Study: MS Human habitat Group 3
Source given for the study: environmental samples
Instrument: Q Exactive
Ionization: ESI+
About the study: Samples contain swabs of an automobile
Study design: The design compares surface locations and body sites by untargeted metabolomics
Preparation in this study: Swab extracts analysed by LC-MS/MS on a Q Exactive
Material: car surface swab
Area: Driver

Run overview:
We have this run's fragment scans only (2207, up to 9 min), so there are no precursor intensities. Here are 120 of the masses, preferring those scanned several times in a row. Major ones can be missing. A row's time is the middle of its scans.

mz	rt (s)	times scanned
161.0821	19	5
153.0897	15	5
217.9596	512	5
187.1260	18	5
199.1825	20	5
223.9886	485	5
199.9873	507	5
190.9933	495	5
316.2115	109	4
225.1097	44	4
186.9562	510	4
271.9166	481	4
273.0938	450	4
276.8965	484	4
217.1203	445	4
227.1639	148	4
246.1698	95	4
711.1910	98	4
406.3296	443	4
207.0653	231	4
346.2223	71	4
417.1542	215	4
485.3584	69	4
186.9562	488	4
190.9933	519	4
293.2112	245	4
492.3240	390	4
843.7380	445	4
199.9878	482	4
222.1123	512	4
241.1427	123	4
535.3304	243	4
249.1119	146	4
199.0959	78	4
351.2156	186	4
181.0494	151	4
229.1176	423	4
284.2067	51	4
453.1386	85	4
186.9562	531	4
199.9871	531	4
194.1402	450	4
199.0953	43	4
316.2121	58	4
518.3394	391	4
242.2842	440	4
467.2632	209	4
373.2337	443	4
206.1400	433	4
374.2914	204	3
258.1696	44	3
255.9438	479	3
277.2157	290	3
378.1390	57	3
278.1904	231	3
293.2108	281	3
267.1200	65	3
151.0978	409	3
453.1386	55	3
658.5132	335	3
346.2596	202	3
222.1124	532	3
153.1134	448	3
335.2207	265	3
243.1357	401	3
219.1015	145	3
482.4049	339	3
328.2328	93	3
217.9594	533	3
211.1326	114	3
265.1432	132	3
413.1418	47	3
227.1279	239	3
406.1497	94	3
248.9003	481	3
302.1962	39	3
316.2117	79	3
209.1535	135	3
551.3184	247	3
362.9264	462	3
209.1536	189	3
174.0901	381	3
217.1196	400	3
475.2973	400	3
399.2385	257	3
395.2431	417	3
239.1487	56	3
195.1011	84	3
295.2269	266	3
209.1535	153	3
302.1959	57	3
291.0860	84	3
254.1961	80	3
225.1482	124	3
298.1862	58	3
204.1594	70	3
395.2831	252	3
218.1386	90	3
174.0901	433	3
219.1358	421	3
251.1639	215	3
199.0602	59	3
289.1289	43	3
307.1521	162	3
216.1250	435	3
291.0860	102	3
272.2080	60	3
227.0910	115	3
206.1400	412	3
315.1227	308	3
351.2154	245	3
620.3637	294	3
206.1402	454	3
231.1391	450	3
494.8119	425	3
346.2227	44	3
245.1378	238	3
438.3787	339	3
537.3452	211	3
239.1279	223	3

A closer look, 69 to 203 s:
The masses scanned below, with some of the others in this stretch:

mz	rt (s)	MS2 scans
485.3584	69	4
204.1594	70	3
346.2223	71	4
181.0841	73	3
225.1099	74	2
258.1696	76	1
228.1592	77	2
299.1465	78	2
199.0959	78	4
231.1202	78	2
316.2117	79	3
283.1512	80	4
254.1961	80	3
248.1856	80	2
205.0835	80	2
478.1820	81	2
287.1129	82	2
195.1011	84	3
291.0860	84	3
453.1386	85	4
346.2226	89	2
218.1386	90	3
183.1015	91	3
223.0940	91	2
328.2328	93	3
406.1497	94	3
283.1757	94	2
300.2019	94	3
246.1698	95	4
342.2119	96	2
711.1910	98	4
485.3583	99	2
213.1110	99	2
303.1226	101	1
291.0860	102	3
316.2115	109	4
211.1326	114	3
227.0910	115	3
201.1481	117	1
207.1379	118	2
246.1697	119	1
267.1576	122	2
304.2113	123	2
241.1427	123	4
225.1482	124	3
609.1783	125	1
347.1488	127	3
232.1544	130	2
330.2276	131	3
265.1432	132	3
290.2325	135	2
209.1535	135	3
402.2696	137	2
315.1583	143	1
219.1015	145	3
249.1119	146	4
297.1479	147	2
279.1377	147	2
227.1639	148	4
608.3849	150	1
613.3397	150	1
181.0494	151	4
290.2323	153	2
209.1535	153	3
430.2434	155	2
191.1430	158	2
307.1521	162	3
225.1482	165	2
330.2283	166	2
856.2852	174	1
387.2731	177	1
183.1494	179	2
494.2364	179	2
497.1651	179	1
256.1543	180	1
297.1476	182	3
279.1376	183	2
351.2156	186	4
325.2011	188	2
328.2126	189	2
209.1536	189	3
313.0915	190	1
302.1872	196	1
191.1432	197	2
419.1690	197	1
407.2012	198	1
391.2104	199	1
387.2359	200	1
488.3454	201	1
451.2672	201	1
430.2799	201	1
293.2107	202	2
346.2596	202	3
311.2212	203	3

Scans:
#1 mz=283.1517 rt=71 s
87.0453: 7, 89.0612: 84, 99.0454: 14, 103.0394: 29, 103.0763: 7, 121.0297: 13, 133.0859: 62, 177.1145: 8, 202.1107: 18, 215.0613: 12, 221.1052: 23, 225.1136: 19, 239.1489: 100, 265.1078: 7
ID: Fragments with one fitting formula: 133.0859 C6H13O3+, 103.0394 C4H7O3+. Possible markers: 133.0859 (polyethylene glycol unit). Formula: undetermined. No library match.

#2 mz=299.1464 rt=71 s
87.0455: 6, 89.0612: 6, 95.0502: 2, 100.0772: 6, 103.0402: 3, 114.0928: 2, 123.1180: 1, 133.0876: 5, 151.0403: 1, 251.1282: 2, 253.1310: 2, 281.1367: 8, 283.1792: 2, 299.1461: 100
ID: Ion formula probably C13H24NaO6+. This scan alone may not settle the call.

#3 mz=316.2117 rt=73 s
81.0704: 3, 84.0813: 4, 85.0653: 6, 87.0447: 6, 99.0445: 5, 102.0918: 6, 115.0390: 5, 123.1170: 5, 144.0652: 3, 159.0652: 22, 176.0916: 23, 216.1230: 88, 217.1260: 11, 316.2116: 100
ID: [M+H]+ of C16H29NO5; best candidate, uncertain: COC(=O)CCC(=O)OCCN1C(C)(C)CC(O)CC1(C)C. Confidence 0.65.
Peak formulas, by exact mass:
  84.0813 C5H10N+
  85.0653 C5H9O+
  87.0447 C4H7O2+
  99.0445 C5H7O2+
  102.0918 C5H12NO+
  115.0390 C5H7O3+
  123.1170 C9H15+
  159.0652 C7H11O4+
  176.0916 C7H14NO4+
  216.1230 C10H18NO4+
  316.2116 C16H30NO5+ precursor
Structure candidates for C16H29NO5 [M+H]+, most likely first:
  COC(=O)CCC(=O)OCCN1C(C)(C)CC(O)CC1(C)C 65%
  C=C(CC(=O)OC)OOCCN1C(C)(C)CC(O)CC1(C)C 6%
  COC(=O)CCC(=O)OCCN1C(C)(C)CCC(O)C1(C)C 3%
  other 26%

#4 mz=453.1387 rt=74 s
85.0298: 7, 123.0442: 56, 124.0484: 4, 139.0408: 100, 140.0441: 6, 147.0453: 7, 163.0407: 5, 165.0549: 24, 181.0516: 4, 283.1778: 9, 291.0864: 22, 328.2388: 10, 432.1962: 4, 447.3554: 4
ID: Ion formula C21H25O11+; adduct and structure open. This scan alone may not settle the call. Some main peaks are unassigned, so the spectrum may be mixed.

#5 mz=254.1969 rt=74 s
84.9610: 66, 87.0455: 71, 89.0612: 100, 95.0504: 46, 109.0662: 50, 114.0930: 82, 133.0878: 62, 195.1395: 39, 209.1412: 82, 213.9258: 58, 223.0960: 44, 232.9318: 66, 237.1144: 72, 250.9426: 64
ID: Ion formula probably C11H28NO5+. This scan alone may not settle the call. Some main peaks are unassigned, so the spectrum may be mixed.

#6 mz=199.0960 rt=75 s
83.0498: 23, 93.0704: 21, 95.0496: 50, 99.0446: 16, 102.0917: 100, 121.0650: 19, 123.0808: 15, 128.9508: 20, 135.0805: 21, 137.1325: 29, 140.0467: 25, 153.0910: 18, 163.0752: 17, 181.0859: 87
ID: Ion C10H15O4+, likely [M+H]+ of C10H14O4; structure open. Confidence 0.92.
Peak formulas, by exact mass:
  83.0498 C5H7O+
  93.0704 C7H9+
  95.0496 C6H7O+
  99.0446 C5H7O2+
  121.0650 C8H9O+ (C2H6O3 lost)
  140.0467 C7H8O3+•
  153.0910 C9H13O2+ (CH2O2 lost)
  163.0752 C10H11O2+ (2 H2O lost)
  181.0859 C10H13O3+ (H2O lost)

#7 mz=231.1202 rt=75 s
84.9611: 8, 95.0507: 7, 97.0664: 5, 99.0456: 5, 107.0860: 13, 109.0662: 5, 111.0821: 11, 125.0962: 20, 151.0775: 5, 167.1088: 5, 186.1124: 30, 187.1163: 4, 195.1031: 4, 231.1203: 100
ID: Ion formula C9H20NaO5+; adduct and structure open. Another ion of the same compound would help confirm this.

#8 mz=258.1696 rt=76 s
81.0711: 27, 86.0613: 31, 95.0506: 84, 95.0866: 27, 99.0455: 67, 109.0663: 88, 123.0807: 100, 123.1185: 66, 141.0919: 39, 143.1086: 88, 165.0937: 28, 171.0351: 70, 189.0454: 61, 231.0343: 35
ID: Fragments with one fitting formula: 141.0919 C8H13O2+. Formula: undetermined. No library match.

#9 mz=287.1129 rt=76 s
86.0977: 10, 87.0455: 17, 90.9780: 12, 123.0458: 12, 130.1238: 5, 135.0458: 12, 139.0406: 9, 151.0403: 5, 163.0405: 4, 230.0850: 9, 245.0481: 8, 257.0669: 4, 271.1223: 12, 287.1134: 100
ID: Formula: undetermined. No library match.

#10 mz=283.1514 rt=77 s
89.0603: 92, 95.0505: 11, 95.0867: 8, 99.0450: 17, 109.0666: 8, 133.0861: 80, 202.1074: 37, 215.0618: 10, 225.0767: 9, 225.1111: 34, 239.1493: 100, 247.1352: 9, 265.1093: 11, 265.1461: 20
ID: Fragments with one fitting formula: 133.0861 C6H13O3+, 89.0603 C4H9O2+. Possible markers: 133.0861 (polyethylene glycol unit), 89.0603 (polyethylene glycol unit). Formula: undetermined. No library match.

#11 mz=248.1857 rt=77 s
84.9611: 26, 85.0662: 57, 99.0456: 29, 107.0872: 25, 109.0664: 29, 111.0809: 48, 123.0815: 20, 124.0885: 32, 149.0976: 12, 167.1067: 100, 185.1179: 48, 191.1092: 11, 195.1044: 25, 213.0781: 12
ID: Ion C12H26NO4+, likely [M+NH4]+ of C12H22O4; structure open. Confidence 0.82.
Peak formulas, by exact mass:
  111.0809 C7H11O+
  167.1067 C10H15O2+
  185.1179 C10H17O3+

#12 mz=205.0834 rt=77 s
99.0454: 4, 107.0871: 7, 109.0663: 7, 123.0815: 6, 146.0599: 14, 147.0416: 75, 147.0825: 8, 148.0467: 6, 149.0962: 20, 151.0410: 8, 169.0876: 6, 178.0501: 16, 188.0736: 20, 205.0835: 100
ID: Ion C10H14NaO3+, likely [M+Na]+ of C10H14O3; structure open. Another ion of the same compound would help confirm this. Confidence 0.76.
Peak formulas, by exact mass:
  147.0416 C7H8NaO2+ (C3H6O lost)
  205.0835 C10H14NaO3+ precursor

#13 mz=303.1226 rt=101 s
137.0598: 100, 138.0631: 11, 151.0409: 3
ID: Ion C17H19O5+, likely [M+H]+ of C17H18O5; structure open. Confidence 0.98.
Peak formulas, by exact mass:
  137.0598 C8H9O2+

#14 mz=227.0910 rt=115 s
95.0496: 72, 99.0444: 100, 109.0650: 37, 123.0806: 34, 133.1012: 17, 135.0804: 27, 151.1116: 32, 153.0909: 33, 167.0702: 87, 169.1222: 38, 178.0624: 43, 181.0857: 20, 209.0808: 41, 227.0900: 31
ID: Ion formula C11H15O5+; adduct and structure open. Confidence 0.99.
Peak formulas, by exact mass:
  95.0496 C6H7O+
  99.0444 C5H7O2+
  109.0650 C7H9O+
  153.0909 C9H13O2+ (C2H2O3 lost)
  167.0702 C9H11O3+ (C2H4O2 lost)
  178.0624 C10H10O3+•
  181.0857 C10H13O3+ (CH2O2 lost)
  209.0808 C11H13O4+ (H2O lost)
  227.0900 C11H15O5+ precursor

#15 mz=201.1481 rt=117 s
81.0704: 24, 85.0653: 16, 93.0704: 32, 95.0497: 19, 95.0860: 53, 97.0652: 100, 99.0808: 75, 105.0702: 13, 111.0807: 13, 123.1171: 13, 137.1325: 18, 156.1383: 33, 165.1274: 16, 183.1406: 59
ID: Ion C11H21O3+, likely [M+H]+ of C11H20O3; structure open. Confidence 0.99.
Peak formulas, by exact mass:
  81.0704 C6H9+
  85.0653 C5H9O+
  93.0704 C7H9+
  95.0497 C6H7O+
  95.0860 C7H11+
  97.0652 C6H9O+
  99.0808 C6H11O+
  105.0702 C8H9+
  111.0807 C7H11O+ (C4H10O2 lost)
  123.1171 C9H15+ (C2H6O3 lost)
  137.1325 C10H17+ (CH2O2 + H2O lost)
  165.1274 C11H17O+ (2 H2O lost)

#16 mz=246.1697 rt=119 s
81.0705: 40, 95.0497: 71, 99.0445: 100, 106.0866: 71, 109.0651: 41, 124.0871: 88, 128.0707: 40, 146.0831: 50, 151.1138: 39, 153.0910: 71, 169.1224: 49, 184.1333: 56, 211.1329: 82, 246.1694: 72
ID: Ion formula C12H24NO4+; adduct and structure open. Confidence 1.00.
Peak formulas, by exact mass:
  81.0705 C6H9+
  95.0497 C6H7O+
  99.0445 C5H7O2+
  109.0651 C7H9O+
  153.0910 C9H13O2+
  169.1224 C10H17O2+ (C2H7NO2 lost)
  184.1333 C10H18NO2+ (C2H6O2 lost)
  211.1329 C12H19O3+ (H2O + NH3 lost)
  246.1694 C12H24NO4+ precursor

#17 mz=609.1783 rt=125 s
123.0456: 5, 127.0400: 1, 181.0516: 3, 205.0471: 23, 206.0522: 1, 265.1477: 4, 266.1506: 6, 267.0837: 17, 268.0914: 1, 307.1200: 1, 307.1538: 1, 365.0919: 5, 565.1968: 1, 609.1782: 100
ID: Ion C26H34NaO15+, likely [M+Na]+ of C26H34O15; structure open. Confidence 0.97.
Peak formulas, by exact mass:
  127.0400 C6H7O3+
  205.0471 C9H10NaO4+
  266.1506 C15H22O4+•
  267.0837 C11H16NaO6+
  307.1538 C17H23O5+
  365.0919 C10H21O14+
  609.1782 C26H34NaO15+ precursor
Structure candidates for C26H34O15 [M+Na]+, most likely first:
  COc1cc(C(=O)OCC2OC(OC(CO)C(O)c3cc(OC)c(O)c(OC)c3)C(O)C(O)C2O)cc(OC)c1O 31%
  COc1cc(C(=O)OCC2OC(Oc3c(OC)cc(C(O)C(O)CO)cc3OC)C(O)C(O)C2O)cc(OC)c1O (in silico) 11%
  other 58%

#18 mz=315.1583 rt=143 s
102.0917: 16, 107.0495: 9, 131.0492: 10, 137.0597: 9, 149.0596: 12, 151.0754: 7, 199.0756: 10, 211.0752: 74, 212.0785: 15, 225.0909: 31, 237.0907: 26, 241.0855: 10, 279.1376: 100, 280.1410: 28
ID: Ion formula C19H23O4+; adduct and structure open. Confidence 1.00.
Peak formulas, by exact mass:
  107.0495 C7H7O+
  131.0492 C9H7O+
  137.0597 C8H9O2+
  149.0596 C9H9O2+
  151.0754 C9H11O2+
  199.0756 C13H11O2+
  211.0752 C14H11O2+
  225.0909 C15H13O2+ (C4H10O2 lost)
  237.0907 C16H13O2+
  241.0855 C15H13O3+ (C4H10O lost)
  279.1376 C19H19O2+ (2 H2O lost)

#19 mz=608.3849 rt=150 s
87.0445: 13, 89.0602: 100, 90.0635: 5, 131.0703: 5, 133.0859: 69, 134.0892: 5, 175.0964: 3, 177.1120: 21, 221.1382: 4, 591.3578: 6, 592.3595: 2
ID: C26H54O14, seen as [M+NH4]+. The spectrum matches HO-PEG13-OH, OCCOCCOCCOCCOCCOCCOCCOCCOCCOCCOCCOCCOCCO (MSI level 2).
Peak formulas, by exact mass:
  87.0445 C4H7O2+
  89.0602 C4H9O2+ from *CCOCCO
  133.0859 C6H13O3+ from *CCOCCOCCO
  177.1120 C8H17O4+ from *CCOCCOCCOCCO
  221.1382 C10H21O5+ from *CCOCCOCCOCCOCCO

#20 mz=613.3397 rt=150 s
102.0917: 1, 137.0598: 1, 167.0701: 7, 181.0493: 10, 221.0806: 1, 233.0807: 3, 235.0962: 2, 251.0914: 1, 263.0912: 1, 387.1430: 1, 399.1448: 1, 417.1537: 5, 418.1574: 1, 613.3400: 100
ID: Appears at about the same time as scan 19, and the two masses fit one molecule, C26H54O14, as [M+NH4]+ there and [M+Na]+ here. [M+Na]+ of C26H54O14: HO-PEG13-OH, OCCOCCOCCOCCOCCOCCOCCOCCOCCOCCOCCOCCOCCO. Confidence 0.91. Likely class: Organooxygen compounds. Another ion of the same compound would help confirm this.
Peak formulas, by exact mass:
  137.0598 C8H9O2+
  167.0701 C9H11O3+
  181.0493 C9H9O4+
  221.0806 C12H13O4+
  233.0807 C13H13O4+
  235.0962 C13H15O4+
  251.0914 C13H15O5+
  263.0912 C14H15O5+
  613.3400 C26H54NaO14+ precursor

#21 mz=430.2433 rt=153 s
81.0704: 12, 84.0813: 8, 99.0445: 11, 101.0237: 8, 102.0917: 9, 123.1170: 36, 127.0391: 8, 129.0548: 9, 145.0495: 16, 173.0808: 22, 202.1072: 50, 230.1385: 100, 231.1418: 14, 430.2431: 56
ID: Ion C21H36NO8+, likely [M+H]+ of C21H35NO8; structure open. Confidence 0.91.
Peak formulas, by exact mass:
  81.0704 C6H9+
  84.0813 C5H10N+
  99.0445 C5H7O2+
  101.0237 C4H5O3+
  102.0917 C5H12NO+
  123.1170 C9H15+
  127.0391 C6H7O3+
  129.0548 C6H9O3+
  145.0495 C6H9O4+
  173.0808 C8H13O4+
  202.1072 C9H16NO4+
  230.1385 C11H20NO4+
  430.2431 C21H36NO8+ precursor
Structure candidates for C21H35NO8 [M+H]+, most likely first:
  CCOC(=O)CCC(=O)OCCN1C(C)(C)CC(OC(=O)CCC(=O)O)CC1(C)C (in silico) 20%
  other 80%

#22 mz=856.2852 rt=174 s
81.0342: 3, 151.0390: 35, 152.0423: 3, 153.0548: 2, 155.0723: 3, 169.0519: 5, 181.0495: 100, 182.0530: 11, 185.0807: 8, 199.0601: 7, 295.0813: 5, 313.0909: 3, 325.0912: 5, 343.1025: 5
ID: Ion C38H50NO21+, likely [M+NH4]+ of C38H46O21; structure open. Confidence 0.98. Likely class: Tannins.
Peak formulas, by exact mass:
  151.0390 C8H7O3+
  181.0495 C9H9O4+
  185.0807 C9H13O4+
  199.0601 C9H11O5+
  295.0813 C14H15O7+
  325.0912 C15H17O8+
  343.1025 C15H19O9+
Structure candidates for C38H46O21 [M+NH4]+, most likely first:
  COc1cc(C(=O)OCC2OC(Oc3cc(OC)c(OC)c(OC)c3)C(O)C(O)C2O)ccc1OC1OC(COC(=O)c2cc(OC)c(O)c(OC)c2)C(O)C(O)C1O (in silico) 11%
  other 89%

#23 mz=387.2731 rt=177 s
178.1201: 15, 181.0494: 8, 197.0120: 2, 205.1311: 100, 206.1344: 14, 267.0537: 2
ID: Ion formula C20H36N4NaO2+; adduct and structure open. Confidence 0.98.
Peak formulas, by exact mass:
  178.1201 C9H17NNaO+
  205.1311 C10H18N2NaO+

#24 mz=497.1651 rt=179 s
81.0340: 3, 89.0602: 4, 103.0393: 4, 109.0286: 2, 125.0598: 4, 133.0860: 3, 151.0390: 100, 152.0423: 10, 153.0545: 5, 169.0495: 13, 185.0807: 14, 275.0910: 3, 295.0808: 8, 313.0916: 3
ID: Ion formula C23H29O12+; adduct and structure open. Confidence 1.00.
Peak formulas, by exact mass:
  89.0602 C4H9O2+
  125.0598 C7H9O2+
  151.0390 C8H7O3+
  153.0545 C8H9O3+
  169.0495 C8H9O4+
  185.0807 C9H13O4+
  295.0808 C14H15O7+

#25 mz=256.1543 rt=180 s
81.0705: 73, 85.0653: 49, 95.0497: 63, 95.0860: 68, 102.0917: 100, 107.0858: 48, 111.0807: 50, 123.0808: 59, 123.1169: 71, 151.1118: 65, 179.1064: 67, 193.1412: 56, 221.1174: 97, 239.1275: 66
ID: Ion formula C13H22NO4+; adduct and structure open. Confidence 0.96.
Peak formulas, by exact mass:
  81.0705 C6H9+
  85.0653 C5H9O+
  95.0497 C6H7O+
  95.0860 C7H11+
  107.0858 C8H11+
  111.0807 C7H11O+
  123.1169 C9H15+
  151.1118 C10H15O+
  179.1064 C11H15O2+ (C2H7NO2 lost)
  221.1174 C13H17O3+ (H2O + NH3 lost)
  239.1275 C13H19O4+ (NH3 lost)

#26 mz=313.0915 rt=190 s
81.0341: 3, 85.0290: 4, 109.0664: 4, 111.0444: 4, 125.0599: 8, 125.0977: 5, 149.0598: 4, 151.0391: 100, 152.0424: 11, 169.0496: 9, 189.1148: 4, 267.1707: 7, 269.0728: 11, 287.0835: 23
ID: Ion formula C14H17O8+; adduct and structure open. Confidence 0.98.
Peak formulas, by exact mass:
  85.0290 C4H5O2+
  111.0444 C6H7O2+
  125.0599 C7H9O2+
  149.0598 C9H9O2+
  151.0391 C8H7O3+
  169.0496 C8H9O4+

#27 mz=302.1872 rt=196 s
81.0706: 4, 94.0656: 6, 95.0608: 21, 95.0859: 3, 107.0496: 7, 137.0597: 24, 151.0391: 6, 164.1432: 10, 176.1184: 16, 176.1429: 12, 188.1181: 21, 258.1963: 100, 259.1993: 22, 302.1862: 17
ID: Fragments with one fitting formula: 164.1432 C11H18N+, 107.0496 C7H7O+, 95.0608 C5H7N2+, 94.0656 C6H8N+. Formula candidates: C17H24N3O2+ 0.39. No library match.

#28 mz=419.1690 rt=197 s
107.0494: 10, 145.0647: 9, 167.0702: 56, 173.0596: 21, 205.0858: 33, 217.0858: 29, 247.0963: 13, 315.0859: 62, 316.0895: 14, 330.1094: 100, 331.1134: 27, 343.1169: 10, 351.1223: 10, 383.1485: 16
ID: [M+H]+ of C22H26O8; probably syringaresinol, COc1cc(C2OCC3C(c4cc(OC)c(O)c(OC)c4)OCC23)cc(OC)c1O or a near isomer. Confidence 0.80.
Peak formulas, by exact mass:
  107.0494 C7H7O+
  145.0647 C10H9O+
  167.0702 C9H11O3+
  173.0596 C11H9O2+
  205.0858 C12H13O3+
  217.0858 C13H13O3+
  247.0963 C14H15O4+
  315.0859 C17H15O6+
  330.1094 C18H18O6+•
  343.1169 C19H19O6+ (C3H8O2 lost)
  351.1223 C21H19O5+
  383.1485 C22H23O6+ (2 H2O lost)
Structure candidates for C22H26O8 [M+H]+, most likely first:
  syringaresinol, COc1cc(C2OCC3C(c4cc(OC)c(O)c(OC)c4)OCC23)cc(OC)c1O 33%
  other 67%

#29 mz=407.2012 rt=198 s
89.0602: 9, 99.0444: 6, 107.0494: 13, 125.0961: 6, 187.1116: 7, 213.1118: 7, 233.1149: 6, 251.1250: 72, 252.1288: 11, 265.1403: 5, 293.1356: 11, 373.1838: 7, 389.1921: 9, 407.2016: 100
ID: Neutral losses: H2O to 389.1921. Fragments with one fitting formula: 107.0494 C7H7O+, 99.0444 C5H7O2+, 89.0602 C4H9O2+. Formula candidates: C17H31N2O9+ 0.31. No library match.

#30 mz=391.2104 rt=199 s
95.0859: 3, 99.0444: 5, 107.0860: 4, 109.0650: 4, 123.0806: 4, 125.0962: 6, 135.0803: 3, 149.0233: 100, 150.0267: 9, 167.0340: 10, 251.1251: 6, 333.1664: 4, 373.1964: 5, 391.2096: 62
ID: Formula candidates: C22H31O6+ 0.80. If C22H31O6+: fragments: 167.0340 C8H7O4+, 149.0233 C8H5O3+, 109.0650 C7H9O+, 99.0444 C5H7O2+. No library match. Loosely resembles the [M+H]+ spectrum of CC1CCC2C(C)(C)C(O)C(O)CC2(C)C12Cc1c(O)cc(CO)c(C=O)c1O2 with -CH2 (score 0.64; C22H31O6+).

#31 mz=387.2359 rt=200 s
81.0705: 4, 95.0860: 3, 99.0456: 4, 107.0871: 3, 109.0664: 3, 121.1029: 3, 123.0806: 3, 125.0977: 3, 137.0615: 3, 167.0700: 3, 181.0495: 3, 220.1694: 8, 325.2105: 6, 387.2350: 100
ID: Ion formula probably C18H36NaO7+. Another ion of the same compound would help confirm this.

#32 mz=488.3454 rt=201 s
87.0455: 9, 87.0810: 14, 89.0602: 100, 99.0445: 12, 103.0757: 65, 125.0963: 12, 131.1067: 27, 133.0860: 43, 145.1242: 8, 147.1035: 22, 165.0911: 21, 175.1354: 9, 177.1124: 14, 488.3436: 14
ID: Ion C22H50NO10+, likely [M+NH4]+ of C22H46O10; structure open. Confidence 0.89.
Peak formulas, by exact mass:
  87.0810 C5H11O+
  89.0602 C4H9O2+
  99.0445 C5H7O2+
  103.0757 C5H11O2+
  131.1067 C7H15O2+
  133.0860 C6H13O3+
  165.0911 C10H13O2+
  177.1124 C8H17O4+
  488.3436 C22H50NO10+ precursor
Structure candidates for C22H46O10 [M+NH4]+, most likely first:
  CCCOCCOCCOCCOCCOCCOCCOCCOCCOCCOC 31%
  COCCOCCOCCOCCOCCOCCOCCOCCOCCOC(C)C 5%
  other 64%

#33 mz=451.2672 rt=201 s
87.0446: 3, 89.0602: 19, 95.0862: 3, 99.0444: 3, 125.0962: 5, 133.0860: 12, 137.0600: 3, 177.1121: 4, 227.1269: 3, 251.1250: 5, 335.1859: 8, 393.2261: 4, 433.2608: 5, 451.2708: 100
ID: Fragments with one fitting formula: 133.0860 C6H13O3+, 99.0444 C5H7O2+, 95.0862 C7H11+, 89.0602 C4H9O2+, 87.0446 C4H7O2+. Possible markers: 133.0860 (polyethylene glycol unit), 89.0602 (polyethylene glycol unit). Formula candidates: C25H39O7+ 0.10. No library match.

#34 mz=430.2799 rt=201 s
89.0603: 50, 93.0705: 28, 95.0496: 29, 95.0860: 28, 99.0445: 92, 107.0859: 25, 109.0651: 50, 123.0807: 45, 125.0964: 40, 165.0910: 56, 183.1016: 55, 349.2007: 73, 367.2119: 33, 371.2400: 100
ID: Ion formula C22H40NO7+; adduct and structure open. This scan alone may not settle the call. Confidence 0.92.
Peak formulas, by exact mass:
  89.0603 C4H9O2+
  93.0705 C7H9+
  95.0496 C6H7O+
  95.0860 C7H11+
  99.0445 C5H7O2+
  107.0859 C8H11+
  109.0651 C7H9O+
  165.0910 C10H13O2+
  183.1016 C10H15O3+
  349.2007 C20H29O5+
  367.2119 C20H31O6+

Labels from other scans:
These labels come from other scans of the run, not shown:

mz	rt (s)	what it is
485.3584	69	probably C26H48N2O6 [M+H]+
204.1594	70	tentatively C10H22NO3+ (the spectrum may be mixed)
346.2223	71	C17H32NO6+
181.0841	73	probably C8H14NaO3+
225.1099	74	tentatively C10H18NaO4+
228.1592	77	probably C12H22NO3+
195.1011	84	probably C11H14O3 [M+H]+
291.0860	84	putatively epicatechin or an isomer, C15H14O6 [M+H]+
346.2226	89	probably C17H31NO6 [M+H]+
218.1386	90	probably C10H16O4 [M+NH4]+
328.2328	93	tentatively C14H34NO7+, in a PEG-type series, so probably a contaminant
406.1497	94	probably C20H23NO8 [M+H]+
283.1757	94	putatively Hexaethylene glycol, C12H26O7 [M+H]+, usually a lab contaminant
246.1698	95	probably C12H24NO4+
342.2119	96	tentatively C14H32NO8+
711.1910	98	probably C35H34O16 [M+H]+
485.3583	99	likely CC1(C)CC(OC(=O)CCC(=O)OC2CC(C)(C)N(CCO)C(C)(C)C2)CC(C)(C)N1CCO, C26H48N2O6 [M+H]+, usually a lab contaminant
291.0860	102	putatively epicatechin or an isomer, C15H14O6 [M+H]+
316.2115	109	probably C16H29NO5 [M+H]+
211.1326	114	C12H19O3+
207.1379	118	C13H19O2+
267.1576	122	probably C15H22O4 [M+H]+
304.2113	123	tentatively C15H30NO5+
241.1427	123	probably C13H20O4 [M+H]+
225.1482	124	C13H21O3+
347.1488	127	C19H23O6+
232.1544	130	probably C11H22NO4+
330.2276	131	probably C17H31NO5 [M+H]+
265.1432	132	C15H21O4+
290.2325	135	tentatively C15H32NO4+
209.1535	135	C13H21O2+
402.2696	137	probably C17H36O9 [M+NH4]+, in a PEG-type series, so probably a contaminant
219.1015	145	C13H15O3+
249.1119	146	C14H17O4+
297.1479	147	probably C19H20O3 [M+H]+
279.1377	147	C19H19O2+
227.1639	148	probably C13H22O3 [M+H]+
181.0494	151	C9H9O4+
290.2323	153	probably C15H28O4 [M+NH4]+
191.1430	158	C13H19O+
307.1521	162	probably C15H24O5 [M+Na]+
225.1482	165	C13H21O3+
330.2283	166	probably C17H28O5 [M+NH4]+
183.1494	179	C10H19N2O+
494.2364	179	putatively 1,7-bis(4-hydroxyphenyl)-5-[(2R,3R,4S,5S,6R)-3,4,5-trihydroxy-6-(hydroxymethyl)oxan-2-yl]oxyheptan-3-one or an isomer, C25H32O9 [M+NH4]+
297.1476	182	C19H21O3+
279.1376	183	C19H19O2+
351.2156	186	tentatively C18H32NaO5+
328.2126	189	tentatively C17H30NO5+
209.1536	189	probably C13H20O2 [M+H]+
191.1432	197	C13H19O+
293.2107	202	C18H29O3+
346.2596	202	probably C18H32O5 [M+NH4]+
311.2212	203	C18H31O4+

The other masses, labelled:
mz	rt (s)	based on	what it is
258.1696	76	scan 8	unknown
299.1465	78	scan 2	tentatively C13H24NaO6+
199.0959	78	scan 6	probably C10H14O4 [M+H]+
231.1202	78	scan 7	probably C9H20NaO5+
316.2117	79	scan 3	tentatively COC(=O)CCC(=O)OCCN1C(C)(C)CC(O)CC1(C)C, C16H29NO5 [M+H]+, usually a lab contaminant
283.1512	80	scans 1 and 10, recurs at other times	unknown (perhaps background, or a peak's tail)
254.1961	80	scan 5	tentatively C11H28NO5+ (the spectrum may be mixed)
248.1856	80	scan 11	probably C12H22O4 [M+NH4]+
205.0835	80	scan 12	probably C10H14O3 [M+Na]+
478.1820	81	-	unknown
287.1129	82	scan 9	unknown
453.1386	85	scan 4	probably C21H25O11+ (the spectrum may be mixed)
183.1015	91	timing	probably [M+H-H2O]+ of the molecule that gives 218.1386 (C10H16O4)
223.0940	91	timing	probably [M+Na]+ of the molecule that gives 218.1386 (C10H16O4)
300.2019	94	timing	probably [M+NH4]+ of the molecule that gives 283.1757 (putatively Hexaethylene glycol), usually a lab contaminant
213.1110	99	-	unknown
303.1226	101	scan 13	probably C17H18O5 [M+H]+
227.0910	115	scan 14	C11H15O5+
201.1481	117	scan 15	probably C11H20O3 [M+H]+
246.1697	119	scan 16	C12H24NO4+
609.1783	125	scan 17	probably C26H34O15 [M+Na]+
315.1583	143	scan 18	C19H23O4+
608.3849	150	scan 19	putatively HO-PEG13-OH, C26H54O14 [M+NH4]+, usually a lab contaminant
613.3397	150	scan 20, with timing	probably [M+Na]+ of the molecule that gives 608.3849 (putatively HO-PEG13-OH), usually a lab contaminant
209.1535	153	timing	probably [M+H-H2O]+ of the molecule that gives 227.1639 (C13H22O3)
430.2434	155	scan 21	probably C21H35NO8 [M+H]+
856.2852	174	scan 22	probably C38H46O21 [M+NH4]+
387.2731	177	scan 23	C20H36N4NaO2+
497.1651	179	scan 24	C23H29O12+
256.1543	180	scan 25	C13H22NO4+
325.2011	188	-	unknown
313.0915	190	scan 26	C14H17O8+
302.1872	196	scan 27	unknown
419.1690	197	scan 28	likely syringaresinol or an isomer, C22H26O8 [M+H]+
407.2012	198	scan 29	unknown
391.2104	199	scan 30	unknown
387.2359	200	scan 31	tentatively C18H36NaO7+
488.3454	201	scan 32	probably C22H46O10 [M+NH4]+
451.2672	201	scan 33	unknown
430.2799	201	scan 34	probably C22H40NO7+

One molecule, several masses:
- At 90 s, 3 masses probably come from one molecule, C10H16O4: 218.1386 [M+NH4]+, 223.0940 [M+Na]+ and 183.1015 [M+H-H2O]+.
- At 94 s, 2 masses probably come from one molecule, putatively Hexaethylene glycol (C12H26O7), usually a lab contaminant: 283.1757 [M+H]+ and 300.2019 [M+NH4]+.
- At 148 s, 2 masses probably come from one molecule, C13H22O3: 227.1639 [M+H]+ and 209.1535 [M+H-H2O]+.
- At 150 s, 2 masses probably come from one molecule, putatively HO-PEG13-OH (C26H54O14), usually a lab contaminant: 608.3849 [M+NH4]+ and 613.3397 [M+Na]+.